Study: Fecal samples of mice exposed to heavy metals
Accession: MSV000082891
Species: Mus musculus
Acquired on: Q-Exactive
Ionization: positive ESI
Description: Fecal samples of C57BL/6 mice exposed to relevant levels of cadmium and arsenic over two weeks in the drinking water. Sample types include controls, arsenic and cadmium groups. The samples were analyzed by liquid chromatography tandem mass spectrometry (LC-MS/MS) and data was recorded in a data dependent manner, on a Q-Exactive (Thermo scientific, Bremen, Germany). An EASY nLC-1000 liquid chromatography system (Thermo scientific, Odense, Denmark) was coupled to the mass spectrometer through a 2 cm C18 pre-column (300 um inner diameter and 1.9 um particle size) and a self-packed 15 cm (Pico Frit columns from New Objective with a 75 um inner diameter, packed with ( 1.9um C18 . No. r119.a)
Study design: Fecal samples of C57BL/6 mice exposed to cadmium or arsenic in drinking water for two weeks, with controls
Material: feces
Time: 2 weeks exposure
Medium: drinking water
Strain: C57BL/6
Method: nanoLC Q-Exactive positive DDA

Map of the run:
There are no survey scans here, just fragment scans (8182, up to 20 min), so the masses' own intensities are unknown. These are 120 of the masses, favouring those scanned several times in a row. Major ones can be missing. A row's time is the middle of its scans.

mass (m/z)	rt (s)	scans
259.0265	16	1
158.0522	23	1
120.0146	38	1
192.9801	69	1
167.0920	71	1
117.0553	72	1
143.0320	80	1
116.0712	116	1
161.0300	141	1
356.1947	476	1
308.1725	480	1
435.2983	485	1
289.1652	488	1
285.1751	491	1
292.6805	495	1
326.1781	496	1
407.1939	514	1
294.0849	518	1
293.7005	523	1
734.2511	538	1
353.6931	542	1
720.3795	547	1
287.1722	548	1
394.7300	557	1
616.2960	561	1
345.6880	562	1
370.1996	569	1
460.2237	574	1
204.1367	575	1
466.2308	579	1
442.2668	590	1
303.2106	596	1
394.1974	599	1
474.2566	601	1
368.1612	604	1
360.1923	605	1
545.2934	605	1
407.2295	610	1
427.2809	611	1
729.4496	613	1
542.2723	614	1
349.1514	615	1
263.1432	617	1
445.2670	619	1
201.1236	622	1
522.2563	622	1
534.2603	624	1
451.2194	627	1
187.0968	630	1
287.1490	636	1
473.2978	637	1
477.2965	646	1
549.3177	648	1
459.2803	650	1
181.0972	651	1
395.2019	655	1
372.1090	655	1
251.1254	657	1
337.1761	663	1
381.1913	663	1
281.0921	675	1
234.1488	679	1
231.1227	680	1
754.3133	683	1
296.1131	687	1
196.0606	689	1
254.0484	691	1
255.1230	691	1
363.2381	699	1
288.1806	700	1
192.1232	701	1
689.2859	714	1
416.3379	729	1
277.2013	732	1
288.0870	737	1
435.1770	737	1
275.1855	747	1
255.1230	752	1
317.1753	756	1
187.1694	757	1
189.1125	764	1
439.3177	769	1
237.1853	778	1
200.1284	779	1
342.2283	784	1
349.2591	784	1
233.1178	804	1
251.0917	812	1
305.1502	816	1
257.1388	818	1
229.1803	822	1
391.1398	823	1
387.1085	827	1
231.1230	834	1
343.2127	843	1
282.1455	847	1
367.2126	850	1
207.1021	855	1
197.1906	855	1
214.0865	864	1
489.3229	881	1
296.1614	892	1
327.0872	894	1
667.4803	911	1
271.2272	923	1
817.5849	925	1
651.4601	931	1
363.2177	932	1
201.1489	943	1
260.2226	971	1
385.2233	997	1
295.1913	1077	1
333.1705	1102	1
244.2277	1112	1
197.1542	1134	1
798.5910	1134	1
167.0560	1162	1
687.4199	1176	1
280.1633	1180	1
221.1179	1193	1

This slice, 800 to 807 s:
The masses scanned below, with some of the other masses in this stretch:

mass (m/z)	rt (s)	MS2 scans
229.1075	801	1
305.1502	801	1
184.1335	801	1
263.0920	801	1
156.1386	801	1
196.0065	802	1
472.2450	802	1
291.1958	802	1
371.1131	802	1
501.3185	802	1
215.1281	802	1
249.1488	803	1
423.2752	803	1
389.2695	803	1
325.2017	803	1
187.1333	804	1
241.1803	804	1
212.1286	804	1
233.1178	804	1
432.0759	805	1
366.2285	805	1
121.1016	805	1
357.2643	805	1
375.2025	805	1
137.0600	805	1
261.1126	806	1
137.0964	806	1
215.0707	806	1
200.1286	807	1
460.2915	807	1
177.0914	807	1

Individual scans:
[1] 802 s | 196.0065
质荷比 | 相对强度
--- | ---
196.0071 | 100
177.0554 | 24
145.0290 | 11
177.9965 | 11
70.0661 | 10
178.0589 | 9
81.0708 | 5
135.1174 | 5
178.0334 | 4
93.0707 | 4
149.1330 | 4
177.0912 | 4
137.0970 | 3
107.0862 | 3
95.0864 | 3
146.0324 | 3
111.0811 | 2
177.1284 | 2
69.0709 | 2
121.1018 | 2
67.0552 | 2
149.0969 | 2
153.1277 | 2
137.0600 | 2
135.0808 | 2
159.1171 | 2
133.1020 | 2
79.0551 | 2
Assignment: Mass differences fit H2O to 177.9965.

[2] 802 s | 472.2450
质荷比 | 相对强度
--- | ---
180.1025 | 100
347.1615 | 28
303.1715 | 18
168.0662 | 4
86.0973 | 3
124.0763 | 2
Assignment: Candidate ion formulas, none certain: C25H34N3O6+, score 0.56. If right, neutral C25H33N3O6, [M+H]+. Under C25H34N3O6+: assigned ions: 347.1615 C18H23N2O5+, 303.1715 C17H23N2O3+, 180.1025 C10H14NO2+, 168.0662 C8H10NO3+.

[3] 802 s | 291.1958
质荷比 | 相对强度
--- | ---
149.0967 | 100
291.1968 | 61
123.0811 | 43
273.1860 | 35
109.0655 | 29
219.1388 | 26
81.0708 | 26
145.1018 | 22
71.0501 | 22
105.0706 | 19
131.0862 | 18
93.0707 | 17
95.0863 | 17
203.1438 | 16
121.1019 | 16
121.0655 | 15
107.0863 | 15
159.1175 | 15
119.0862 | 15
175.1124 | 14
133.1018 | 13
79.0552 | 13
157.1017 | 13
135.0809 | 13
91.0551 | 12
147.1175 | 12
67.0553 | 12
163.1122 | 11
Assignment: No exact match. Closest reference: 8-[3-oxo-2-[(E)-pent-2-enyl]cyclopenten-1-yl]octanoic acid, CCC=CCC1=C(CCCCCCCC(=O)O)CCC1=O ([M+H]+ 293.2111), shifted by -2.0157 (-H2). Ion C18H27O3+, neutral C18H26O3. Treat the relationship as a lead only.
Fragment ions: m/z 291.1968 precursor; m/z 273.1860 C18H25O2+ (H2O lost); m/z 219.1388 C14H19O2+ (C4H8O lost); m/z 175.1124 C12H15O+; m/z 163.1122 C11H15O+; m/z 159.1175 C12H15+; m/z 157.1017 C12H13+; m/z 149.0967 C10H13O+; m/z 147.1175 C11H15+; m/z 145.1018 C11H13+; m/z 135.0809 C9H11O+; m/z 133.1018 C10H13+; m/z 131.0862 C10H11+; m/z 123.0811 C8H11O+; m/z 121.1019 C9H13+; m/z 121.0655 C8H9O+; m/z 119.0862 C9H11+; m/z 109.0655 C7H9O+; m/z 107.0863 C8H11+; m/z 105.0706 C8H9+; m/z 95.0863 C7H11+; m/z 93.0707 C7H9+; m/z 91.0551 C7H7+; m/z 81.0708 C6H9+; m/z 79.0552 C6H7+

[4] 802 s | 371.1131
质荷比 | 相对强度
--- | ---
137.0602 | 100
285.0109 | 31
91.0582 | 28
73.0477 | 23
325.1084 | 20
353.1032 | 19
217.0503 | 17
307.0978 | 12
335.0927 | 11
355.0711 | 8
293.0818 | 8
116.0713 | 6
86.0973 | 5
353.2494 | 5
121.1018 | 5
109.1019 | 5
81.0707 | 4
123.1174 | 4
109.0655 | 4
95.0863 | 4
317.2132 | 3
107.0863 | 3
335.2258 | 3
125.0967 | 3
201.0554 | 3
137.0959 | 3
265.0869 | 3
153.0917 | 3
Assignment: Ion C20H19O7+, likely [M+H]+ of C20H18O7; structure open. (p = 0.84).
Fragment ions: m/z 353.1032 C20H17O6+ (H2O lost); m/z 335.0927 C20H15O5+ (2 H2O lost); m/z 325.1084 C19H17O5+ (CH2O2 lost); m/z 307.0978 C19H15O4+ (CH2O2 + H2O lost); m/z 293.0818 C18H13O4+ (C2H6O3 lost); m/z 217.0503 C12H9O4+; m/z 137.0602 C8H9O2+; m/z 121.1018 C9H13+; m/z 109.1019 C8H13+; m/z 109.0655 C7H9O+; m/z 81.0707 C6H9+

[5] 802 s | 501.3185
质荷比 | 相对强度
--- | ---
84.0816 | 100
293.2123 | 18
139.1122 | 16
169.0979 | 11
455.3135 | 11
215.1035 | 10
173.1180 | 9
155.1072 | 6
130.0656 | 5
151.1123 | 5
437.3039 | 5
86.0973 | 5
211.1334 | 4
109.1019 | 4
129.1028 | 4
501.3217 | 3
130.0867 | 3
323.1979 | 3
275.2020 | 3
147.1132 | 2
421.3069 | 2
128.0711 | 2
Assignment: Ion formula probably C25H45N2O8+. Another ion of the same compound would help confirm this. (p = 0.88).
Fragment ions: m/z 501.3217 precursor; m/z 455.3135 C24H43N2O6+ (CH2O2 lost); m/z 437.3039 C24H41N2O5+ (CH2O2 + H2O lost); m/z 293.2123 C18H29O3+; m/z 215.1035 C9H15N2O4+; m/z 211.1334 C12H19O3+; m/z 173.1180 C9H17O3+; m/z 169.0979 C8H13N2O2+; m/z 155.1072 C9H15O2+; m/z 151.1123 C10H15O+; m/z 139.1122 C9H15O+; m/z 130.0656 C9H8N+; m/z 86.0973 C5H12N+; m/z 84.0816 C5H10N+

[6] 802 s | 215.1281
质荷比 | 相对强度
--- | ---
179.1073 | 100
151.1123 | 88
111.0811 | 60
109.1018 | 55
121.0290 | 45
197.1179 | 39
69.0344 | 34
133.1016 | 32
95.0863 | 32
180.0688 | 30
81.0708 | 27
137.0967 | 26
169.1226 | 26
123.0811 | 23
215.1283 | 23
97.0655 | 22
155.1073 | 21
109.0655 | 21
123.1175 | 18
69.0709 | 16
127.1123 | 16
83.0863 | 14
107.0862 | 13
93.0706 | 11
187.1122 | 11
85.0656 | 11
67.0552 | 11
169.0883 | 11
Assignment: Ion C11H19O4+, likely [M+H]+ of C11H18O4; structure open. (p = 0.97).
Fragment ions: m/z 215.1283 precursor; m/z 197.1179 C11H17O3+ (H2O lost); m/z 179.1073 C11H15O2+ (2 H2O lost); m/z 169.1226 C10H17O2+ (CH2O2 lost); m/z 155.1073 C9H15O2+ (C2H4O2 lost); m/z 151.1123 C10H15O+ (CH2O2 + H2O lost); m/z 137.0967 C9H13O+ (C2H6O3 lost); m/z 133.1016 C10H13+; m/z 127.1123 C8H15O+ (C3H4O3 lost); m/z 123.1175 C9H15+ (C2H4O4 lost); m/z 123.0811 C8H11O+ (C3H8O3 lost); m/z 111.0811 C7H11O+; m/z 109.1018 C8H13+; m/z 109.0655 C7H9O+; m/z 107.0862 C8H11+; m/z 97.0655 C6H9O+; m/z 95.0863 C7H11+; m/z 93.0706 C7H9+; m/z 85.0656 C5H9O+; m/z 83.0863 C6H11+; m/z 81.0708 C6H9+; m/z 69.0709 C5H9+; m/z 69.0344 C4H5O+; m/z 67.0552 C5H7+

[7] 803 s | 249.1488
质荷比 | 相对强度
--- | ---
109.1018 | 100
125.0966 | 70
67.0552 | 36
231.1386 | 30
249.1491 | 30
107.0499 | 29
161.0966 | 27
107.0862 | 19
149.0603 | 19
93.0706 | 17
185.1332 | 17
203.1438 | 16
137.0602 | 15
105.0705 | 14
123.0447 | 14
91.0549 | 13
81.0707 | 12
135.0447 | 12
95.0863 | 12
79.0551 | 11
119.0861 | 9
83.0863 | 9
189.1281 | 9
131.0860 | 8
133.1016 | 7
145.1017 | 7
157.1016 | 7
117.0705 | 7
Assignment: The ion is C15H21O3+. (p = 1.00).
Fragment ions: m/z 249.1491 precursor; m/z 231.1386 C15H19O2+ (H2O lost); m/z 203.1438 C14H19O+ (CH2O2 lost); m/z 189.1281 C13H17O+ (C2H4O2 lost); m/z 185.1332 C14H17+ (CH2O2 + H2O lost); m/z 161.0966 C11H13O+ (C4H8O2 lost); m/z 157.1016 C12H13+ (C3H8O3 lost); m/z 149.0603 C9H9O2+; m/z 145.1017 C11H13+; m/z 137.0602 C8H9O2+; m/z 135.0447 C8H7O2+; m/z 133.1016 C10H13+; m/z 131.0860 C10H11+; m/z 125.0966 C8H13O+; m/z 123.0447 C7H7O2+; m/z 119.0861 C9H11+; m/z 117.0705 C9H9+; m/z 109.1018 C8H13+; m/z 107.0862 C8H11+; m/z 107.0499 C7H7O+; m/z 105.0705 C8H9+; m/z 95.0863 C7H11+; m/z 93.0706 C7H9+; m/z 91.0549 C7H7+; m/z 83.0863 C6H11+; m/z 81.0707 C6H9+; m/z 79.0551 C6H7+; m/z 67.0552 C5H7+

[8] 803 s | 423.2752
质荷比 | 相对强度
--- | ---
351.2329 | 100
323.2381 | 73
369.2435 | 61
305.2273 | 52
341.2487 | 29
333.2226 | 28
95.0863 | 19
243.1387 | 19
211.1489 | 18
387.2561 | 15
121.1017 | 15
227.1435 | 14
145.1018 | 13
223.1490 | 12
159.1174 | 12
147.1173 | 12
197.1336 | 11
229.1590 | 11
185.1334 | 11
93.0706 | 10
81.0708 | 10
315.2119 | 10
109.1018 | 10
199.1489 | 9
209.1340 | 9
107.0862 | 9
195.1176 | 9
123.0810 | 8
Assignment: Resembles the [M+H]+ spectrum of 3a-7,12-diketo-cholanic-acid (CC(CCC(=O)O)C1CCC2C3C(=O)CC4CC(O)CCC4(C)C3CC(=O)C12C, m/z 405.2636); the precursor differs by +H2O. That gives C24H39O6+. Probably water added: a hydrated form, or a less dehydrated ion of the same compound; the site is not known. Treat the relationship as a lead only.
Fragment ions: m/z 387.2561 C24H35O4+ (2 H2O lost); m/z 369.2435 C24H33O3+ (3 H2O lost); m/z 351.2329 C24H31O2+; m/z 341.2487 C23H33O2+; m/z 333.2226 C24H29O+; m/z 323.2381 C23H31O+; m/z 305.2273 C23H29+; m/z 229.1590 C16H21O+; m/z 227.1435 C16H19O+; m/z 223.1490 C17H19+; m/z 211.1489 C16H19+; m/z 209.1340 C16H17+; m/z 199.1489 C15H19+; m/z 197.1336 C15H17+; m/z 195.1176 C15H15+; m/z 185.1334 C14H17+; m/z 159.1174 C12H15+; m/z 147.1173 C11H15+; m/z 145.1018 C11H13+; m/z 123.0810 C8H11O+; m/z 121.1017 C9H13+; m/z 109.1018 C8H13+; m/z 107.0862 C8H11+; m/z 95.0863 C7H11+; m/z 93.0706 C7H9+

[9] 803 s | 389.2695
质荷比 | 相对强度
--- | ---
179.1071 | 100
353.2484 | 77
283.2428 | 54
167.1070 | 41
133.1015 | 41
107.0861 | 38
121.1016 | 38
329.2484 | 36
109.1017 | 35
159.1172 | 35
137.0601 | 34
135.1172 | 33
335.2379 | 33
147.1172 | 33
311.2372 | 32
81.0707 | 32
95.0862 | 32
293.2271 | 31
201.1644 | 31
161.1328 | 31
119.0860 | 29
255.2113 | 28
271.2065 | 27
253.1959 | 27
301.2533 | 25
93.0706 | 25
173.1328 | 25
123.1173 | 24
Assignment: The ion is C24H37O4+. (p = 1.00).
Fragment ions: m/z 353.2484 C24H33O2+ (2 H2O lost); m/z 335.2379 C24H31O+ (3 H2O lost); m/z 329.2484 C22H33O2+ (C2H4O2 lost); m/z 311.2372 C22H31O+ (C2H6O3 lost); m/z 301.2533 C21H33O+ (C3H4O3 lost); m/z 293.2271 C22H29+; m/z 283.2428 C21H31+; m/z 271.2065 C19H27O+; m/z 255.2113 C19H27+; m/z 253.1959 C19H25+; m/z 201.1644 C15H21+; m/z 179.1071 C11H15O2+; m/z 173.1328 C13H17+; m/z 167.1070 C10H15O2+; m/z 161.1328 C12H17+; m/z 159.1172 C12H15+; m/z 147.1172 C11H15+; m/z 137.0601 C8H9O2+; m/z 135.1172 C10H15+; m/z 133.1015 C10H13+; m/z 123.1173 C9H15+; m/z 121.1016 C9H13+; m/z 119.0860 C9H11+; m/z 109.1017 C8H13+; m/z 107.0861 C8H11+; m/z 95.0862 C7H11+; m/z 93.0706 C7H9+; m/z 81.0707 C6H9+

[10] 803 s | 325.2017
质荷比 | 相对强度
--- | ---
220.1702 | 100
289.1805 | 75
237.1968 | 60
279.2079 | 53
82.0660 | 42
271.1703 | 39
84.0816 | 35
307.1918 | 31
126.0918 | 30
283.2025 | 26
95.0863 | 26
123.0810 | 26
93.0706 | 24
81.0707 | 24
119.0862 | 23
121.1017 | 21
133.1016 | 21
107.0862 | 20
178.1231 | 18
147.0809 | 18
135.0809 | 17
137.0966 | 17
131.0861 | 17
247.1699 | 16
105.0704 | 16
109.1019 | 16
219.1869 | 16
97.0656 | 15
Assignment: Mass differences fit H2O to 307.1918, 2 H2O to 289.1805, 3 H2O to 271.1703. Small ions: 133.1016 C10H13+, 131.0861 C10H11+, 123.0810 C8H11O+, 121.1017 C9H13+, 119.0862 C9H11+, 109.1019 C8H13+, 107.0862 C8H11+, 105.0704 C8H9+, 97.0656 C6H9O+, 95.0863 C7H11+, 93.0706 C7H9+, 84.0816 C5H10N+, 82.0660 C5H8N+, 81.0707 C6H9+. Possible markers: 84.0816 (lysine or pipecolate immonium).

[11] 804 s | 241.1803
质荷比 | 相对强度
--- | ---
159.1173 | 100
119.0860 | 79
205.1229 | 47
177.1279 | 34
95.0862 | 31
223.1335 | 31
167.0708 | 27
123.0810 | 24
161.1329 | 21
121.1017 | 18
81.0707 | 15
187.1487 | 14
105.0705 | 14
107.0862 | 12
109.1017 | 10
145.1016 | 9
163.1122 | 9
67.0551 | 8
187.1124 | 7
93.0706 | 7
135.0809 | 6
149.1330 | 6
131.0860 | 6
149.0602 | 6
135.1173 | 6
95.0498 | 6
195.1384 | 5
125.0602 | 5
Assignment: The ion is C14H25O3+. (p = 0.99).
Fragment ions: m/z 195.1384 C12H19O2+ (C2H6O lost); m/z 187.1487 C14H19+ (3 H2O lost); m/z 177.1279 C12H17O+; m/z 163.1122 C11H15O+; m/z 161.1329 C12H17+; m/z 159.1173 C12H15+; m/z 149.1330 C11H17+ (C3H8O3 lost); m/z 145.1016 C11H13+; m/z 135.1173 C10H15+; m/z 131.0860 C10H11+; m/z 125.0602 C7H9O2+; m/z 123.0810 C8H11O+; m/z 121.1017 C9H13+; m/z 119.0860 C9H11+; m/z 109.1017 C8H13+; m/z 107.0862 C8H11+; m/z 105.0705 C8H9+; m/z 95.0862 C7H11+; m/z 95.0498 C6H7O+; m/z 93.0706 C7H9+; m/z 81.0707 C6H9+; m/z 67.0551 C5H7+

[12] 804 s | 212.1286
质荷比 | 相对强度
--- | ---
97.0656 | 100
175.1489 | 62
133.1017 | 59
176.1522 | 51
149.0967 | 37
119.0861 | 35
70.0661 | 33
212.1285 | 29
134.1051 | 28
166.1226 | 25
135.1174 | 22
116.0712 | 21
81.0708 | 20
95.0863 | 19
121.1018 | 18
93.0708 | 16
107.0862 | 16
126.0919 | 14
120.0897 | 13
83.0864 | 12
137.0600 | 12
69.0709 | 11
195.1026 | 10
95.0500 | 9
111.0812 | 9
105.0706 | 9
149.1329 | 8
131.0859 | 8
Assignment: Ion C11H18NO3+, likely [M+H]+ of C11H17NO3; structure open. (p = 0.95). Class: Carboxylic acids and derivatives.
Fragment ions: m/z 212.1285 precursor; m/z 195.1026 C11H15O3+ (NH3 lost); m/z 166.1226 C10H16NO+ (CH2O2 lost); m/z 149.0967 C10H13O+ (CH5NO2 lost); m/z 137.0600 C8H9O2+ (C3H9NO lost); m/z 135.1174 C10H15+ (CH3NO3 lost); m/z 133.1017 C10H13+ (CH5NO3 lost); m/z 131.0859 C10H11+; m/z 126.0919 C7H12NO+ (C4H6O2 lost); m/z 121.1018 C9H13+ (C2H5NO3 lost); m/z 119.0861 C9H11+ (C2H7NO3 lost); m/z 116.0712 C5H10NO2+ (C6H8O lost); m/z 111.0812 C7H11O+; m/z 107.0862 C8H11+; m/z 105.0706 C8H9+; m/z 97.0656 C6H9O+; m/z 95.0863 C7H11+; m/z 95.0500 C6H7O+; m/z 93.0708 C7H9+; m/z 83.0864 C6H11+; m/z 81.0708 C6H9+; m/z 70.0661 C4H8N+; m/z 69.0709 C5H9+
Structure candidates for C11H17NO3 [M+H]+, most likely first: CCCC=CC(=O)N1CCCC1C(=O)O (in silico) 8%; 1-[(E)-4-methylpent-2-enoyl]pyrrolidine-2-carboxylic acid, CC(C)C=CC(=O)N1CCCC1C(=O)O 3%; something else 89%

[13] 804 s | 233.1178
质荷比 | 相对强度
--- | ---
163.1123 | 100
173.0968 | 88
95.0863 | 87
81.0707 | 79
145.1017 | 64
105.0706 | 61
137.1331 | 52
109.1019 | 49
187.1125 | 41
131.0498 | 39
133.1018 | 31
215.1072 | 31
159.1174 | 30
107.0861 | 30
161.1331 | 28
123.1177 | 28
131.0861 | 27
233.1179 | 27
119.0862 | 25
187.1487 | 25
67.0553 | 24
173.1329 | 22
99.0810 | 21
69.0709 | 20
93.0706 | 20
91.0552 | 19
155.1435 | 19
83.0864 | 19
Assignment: The ion is C14H17O3+. (p = 0.99).
Fragment ions: m/z 233.1179 precursor; m/z 215.1072 C14H15O2+ (H2O lost); m/z 187.1125 C13H15O+ (CH2O2 lost); m/z 173.0968 C12H13O+ (C2H4O2 lost); m/z 163.1123 C11H15O+ (C3H2O2 lost); m/z 161.1331 C12H17+ (C2O3 lost); m/z 159.1174 C12H15+ (C2H2O3 lost); m/z 145.1017 C11H13+ (C3H4O3 lost); m/z 133.1018 C10H13+; m/z 131.0861 C10H11+; m/z 131.0498 C9H7O+; m/z 119.0862 C9H11+; m/z 109.1019 C8H13+; m/z 107.0861 C8H11+; m/z 105.0706 C8H9+; m/z 99.0810 C6H11O+; m/z 95.0863 C7H11+; m/z 93.0706 C7H9+; m/z 91.0552 C7H7+; m/z 83.0864 C6H11+; m/z 81.0707 C6H9+; m/z 69.0709 C5H9+; m/z 67.0553 C5H7+

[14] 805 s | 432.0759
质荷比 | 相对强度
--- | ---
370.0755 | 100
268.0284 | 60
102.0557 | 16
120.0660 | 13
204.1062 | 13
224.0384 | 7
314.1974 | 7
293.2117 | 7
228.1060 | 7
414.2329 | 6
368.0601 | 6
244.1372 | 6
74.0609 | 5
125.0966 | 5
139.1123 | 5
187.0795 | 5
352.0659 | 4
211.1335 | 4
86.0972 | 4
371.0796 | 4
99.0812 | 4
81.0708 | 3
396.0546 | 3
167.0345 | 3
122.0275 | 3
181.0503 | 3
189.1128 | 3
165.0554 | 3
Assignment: Candidate ion formulas, none certain: C20H18NO8S+, score 0.84. Under C20H18NO8S+: assigned product ions: 370.0755 C19H16NO5S+, 368.0601 C19H14NO5S+, 352.0659 C19H14NO4S+, 268.0284 C11H10NO5S+, 224.0384 C10H10NO3S+, 120.0660 C4H10NO3+, 102.0557 C4H8NO2+, 74.0609 C3H8NO+.

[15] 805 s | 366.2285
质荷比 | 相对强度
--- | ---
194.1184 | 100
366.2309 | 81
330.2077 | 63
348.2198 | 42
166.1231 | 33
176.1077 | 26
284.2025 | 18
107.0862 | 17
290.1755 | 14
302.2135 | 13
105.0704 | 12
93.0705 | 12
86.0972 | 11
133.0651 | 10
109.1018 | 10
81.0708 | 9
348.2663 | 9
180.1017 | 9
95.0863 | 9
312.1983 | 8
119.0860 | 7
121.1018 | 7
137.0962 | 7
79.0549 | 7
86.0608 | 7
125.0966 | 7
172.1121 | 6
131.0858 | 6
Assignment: The ion is C20H32NO5+. (p = 0.99).
Fragment ions: m/z 366.2309 precursor; m/z 348.2198 C20H30NO4+ (H2O lost); m/z 330.2077 C20H28NO3+ (2 H2O lost); m/z 312.1983 C20H26NO2+ (3 H2O lost); m/z 302.2135 C19H28NO2+ (CH2O2 + H2O lost); m/z 290.1755 C17H24NO3+ (C3H8O2 lost); m/z 284.2025 C19H26NO+; m/z 194.1184 C11H16NO2+; m/z 176.1077 C11H14NO+; m/z 172.1121 C12H14N+; m/z 166.1231 C10H16NO+; m/z 137.0962 C9H13O+; m/z 133.0651 C9H9O+; m/z 131.0858 C10H11+; m/z 125.0966 C8H13O+; m/z 121.1018 C9H13+; m/z 119.0860 C9H11+; m/z 109.1018 C8H13+; m/z 107.0862 C8H11+; m/z 105.0704 C8H9+; m/z 95.0863 C7H11+; m/z 93.0705 C7H9+; m/z 86.0972 C5H12N+; m/z 86.0608 C4H8NO+; m/z 81.0708 C6H9+; m/z 79.0549 C6H7+

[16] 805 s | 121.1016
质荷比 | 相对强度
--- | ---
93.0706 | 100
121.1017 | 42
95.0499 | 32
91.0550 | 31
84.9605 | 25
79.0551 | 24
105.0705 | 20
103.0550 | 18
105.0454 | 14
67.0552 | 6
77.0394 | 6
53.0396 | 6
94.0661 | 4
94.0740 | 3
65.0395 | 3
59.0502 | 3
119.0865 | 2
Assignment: The ion is C9H13+. (p = 1.00).
Fragment ions: m/z 121.1017 precursor; m/z 105.0705 C8H9+ (CH4 lost); m/z 93.0706 C7H9+ (C2H4 lost); m/z 91.0550 C7H7+ (C2H6 lost); m/z 79.0551 C6H7+ (C3H6 lost); m/z 77.0394 C6H5+ (C3H8 lost); m/z 67.0552 C5H7+ (C4H6 lost); m/z 53.0396 C4H5+ (C5H8 lost)
Structure candidates for C9H14O [M+H-H2O]+, most likely first: 2-methylocta-3,5,7-trien-2-ol, C=CC=CC=CC(C)(C)O 6%; nona-3,5,7-trien-2-ol, CC=CC=CC=CC(C)O 6%; 2,6-dimethylhept-5-en-3-yn-2-ol, CC(C)=CC#CC(C)(C)O 4%; something else 84%

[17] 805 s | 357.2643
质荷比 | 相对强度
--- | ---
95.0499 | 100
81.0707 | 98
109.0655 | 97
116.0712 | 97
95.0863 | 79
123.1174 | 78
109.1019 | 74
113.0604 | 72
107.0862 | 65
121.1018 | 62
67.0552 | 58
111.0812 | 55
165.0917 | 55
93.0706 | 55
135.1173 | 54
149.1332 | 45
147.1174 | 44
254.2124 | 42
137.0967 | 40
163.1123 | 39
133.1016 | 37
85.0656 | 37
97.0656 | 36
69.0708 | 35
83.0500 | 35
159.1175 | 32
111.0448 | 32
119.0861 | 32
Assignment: Small ions: 149.1332 C11H17+, 147.1174 C11H15+, 137.0967 C9H13O+, 135.1173 C10H15+, 133.1016 C10H13+, 123.1174 C9H15+, 121.1018 C9H13+, 119.0861 C9H11+, 116.0712 C5H10NO2+, 113.0604 C6H9O2+, 111.0812 C7H11O+, 111.0448 C6H7O2+, 109.1019 C8H13+, 109.0655 C7H9O+, 107.0862 C8H11+, 97.0656 C6H9O+, 95.0863 C7H11+, 95.0499 C6H7O+, 93.0706 C7H9+, 85.0656 C5H9O+, 83.0500 C5H7O+, 81.0707 C6H9+, 69.0708 C5H9+, 67.0552 C5H7+.

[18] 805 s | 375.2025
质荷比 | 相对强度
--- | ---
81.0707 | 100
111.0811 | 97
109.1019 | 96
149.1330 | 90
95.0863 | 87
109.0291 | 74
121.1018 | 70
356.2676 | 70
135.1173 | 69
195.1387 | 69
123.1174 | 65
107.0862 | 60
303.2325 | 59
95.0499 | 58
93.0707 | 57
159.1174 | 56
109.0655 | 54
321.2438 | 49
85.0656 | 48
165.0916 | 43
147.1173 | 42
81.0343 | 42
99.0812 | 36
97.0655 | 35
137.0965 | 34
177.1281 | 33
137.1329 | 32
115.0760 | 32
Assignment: Ion formula probably C18H31O8+. (p = 0.57).
Fragment ions: m/z 195.1387 C12H19O2+; m/z 177.1281 C12H17O+; m/z 165.0916 C10H13O2+; m/z 159.1174 C12H15+; m/z 149.1330 C11H17+; m/z 147.1173 C11H15+; m/z 137.1329 C10H17+; m/z 137.0965 C9H13O+; m/z 135.1173 C10H15+; m/z 123.1174 C9H15+; m/z 121.1018 C9H13+; m/z 115.0760 C6H11O2+; m/z 111.0811 C7H11O+; m/z 109.1019 C8H13+; m/z 109.0655 C7H9O+; m/z 109.0291 C6H5O2+; m/z 107.0862 C8H11+; m/z 99.0812 C6H11O+; m/z 97.0655 C6H9O+; m/z 95.0863 C7H11+; m/z 95.0499 C6H7O+; m/z 93.0707 C7H9+; m/z 85.0656 C5H9O+; m/z 81.0707 C6H9+; m/z 81.0343 C5H5O+

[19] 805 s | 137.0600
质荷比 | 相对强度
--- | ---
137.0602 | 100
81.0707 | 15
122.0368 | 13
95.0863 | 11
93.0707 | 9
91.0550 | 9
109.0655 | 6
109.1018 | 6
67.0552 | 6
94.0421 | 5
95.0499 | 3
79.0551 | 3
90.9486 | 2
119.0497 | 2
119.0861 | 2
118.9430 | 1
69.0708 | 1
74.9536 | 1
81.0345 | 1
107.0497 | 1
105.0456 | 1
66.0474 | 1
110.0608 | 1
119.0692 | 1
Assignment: The ion is C8H9O2+. (p = 1.00).
Fragment ions: m/z 137.0602 precursor; m/z 122.0368 C7H6O2+•; m/z 119.0497 C8H7O+ (H2O lost); m/z 109.0655 C7H9O+ (CO lost); m/z 107.0497 C7H7O+ (CH2O lost); m/z 95.0499 C6H7O+ (C2H2O lost); m/z 94.0421 C6H6O+•; m/z 93.0707 C7H9+ (CO2 lost); m/z 91.0550 C7H7+ (CH2O2 lost); m/z 81.0707 C6H9+ (C2O2 lost); m/z 81.0345 C5H5O+ (C3H4O lost); m/z 79.0551 C6H7+ (C2H2O2 lost); m/z 67.0552 C5H7+ (C3H2O2 lost)

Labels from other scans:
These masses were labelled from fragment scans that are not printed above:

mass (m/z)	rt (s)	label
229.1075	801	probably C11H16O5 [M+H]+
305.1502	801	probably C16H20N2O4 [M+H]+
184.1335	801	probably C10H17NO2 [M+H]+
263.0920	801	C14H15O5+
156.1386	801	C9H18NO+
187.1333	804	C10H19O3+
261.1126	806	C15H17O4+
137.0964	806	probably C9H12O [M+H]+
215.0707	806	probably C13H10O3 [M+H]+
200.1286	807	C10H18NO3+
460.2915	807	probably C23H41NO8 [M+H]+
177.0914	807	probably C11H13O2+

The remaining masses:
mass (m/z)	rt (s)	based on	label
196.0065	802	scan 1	not assigned
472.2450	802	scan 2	not assigned
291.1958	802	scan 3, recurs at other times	probably C18H26O3 [M+H]+ (perhaps background, or a peak's tail)
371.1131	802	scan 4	probably C20H18O7 [M+H]+
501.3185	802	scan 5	tentatively C25H45N2O8+
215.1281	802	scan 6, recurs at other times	probably C11H18O4 [M+H]+ (perhaps background, or a peak's tail)
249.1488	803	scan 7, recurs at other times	C15H21O3+ (perhaps background, or a peak's tail)
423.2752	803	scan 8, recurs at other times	C24H39O6+ (perhaps background, or a peak's tail)
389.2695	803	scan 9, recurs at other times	C24H37O4+ (perhaps background, or a peak's tail)
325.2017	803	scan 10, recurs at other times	not assigned (perhaps background, or a peak's tail)
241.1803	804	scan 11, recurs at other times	C14H25O3+ (perhaps background, or a peak's tail)
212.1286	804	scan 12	probably C11H17NO3 [M+H]+
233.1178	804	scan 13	C14H17O3+
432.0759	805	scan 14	not assigned
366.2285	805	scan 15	C20H32NO5+
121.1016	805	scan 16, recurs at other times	C9H13+ (perhaps background, or a peak's tail)
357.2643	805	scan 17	not assigned
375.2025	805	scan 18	tentatively C18H31O8+
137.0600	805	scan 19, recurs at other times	C8H9O2+ (perhaps background, or a peak's tail)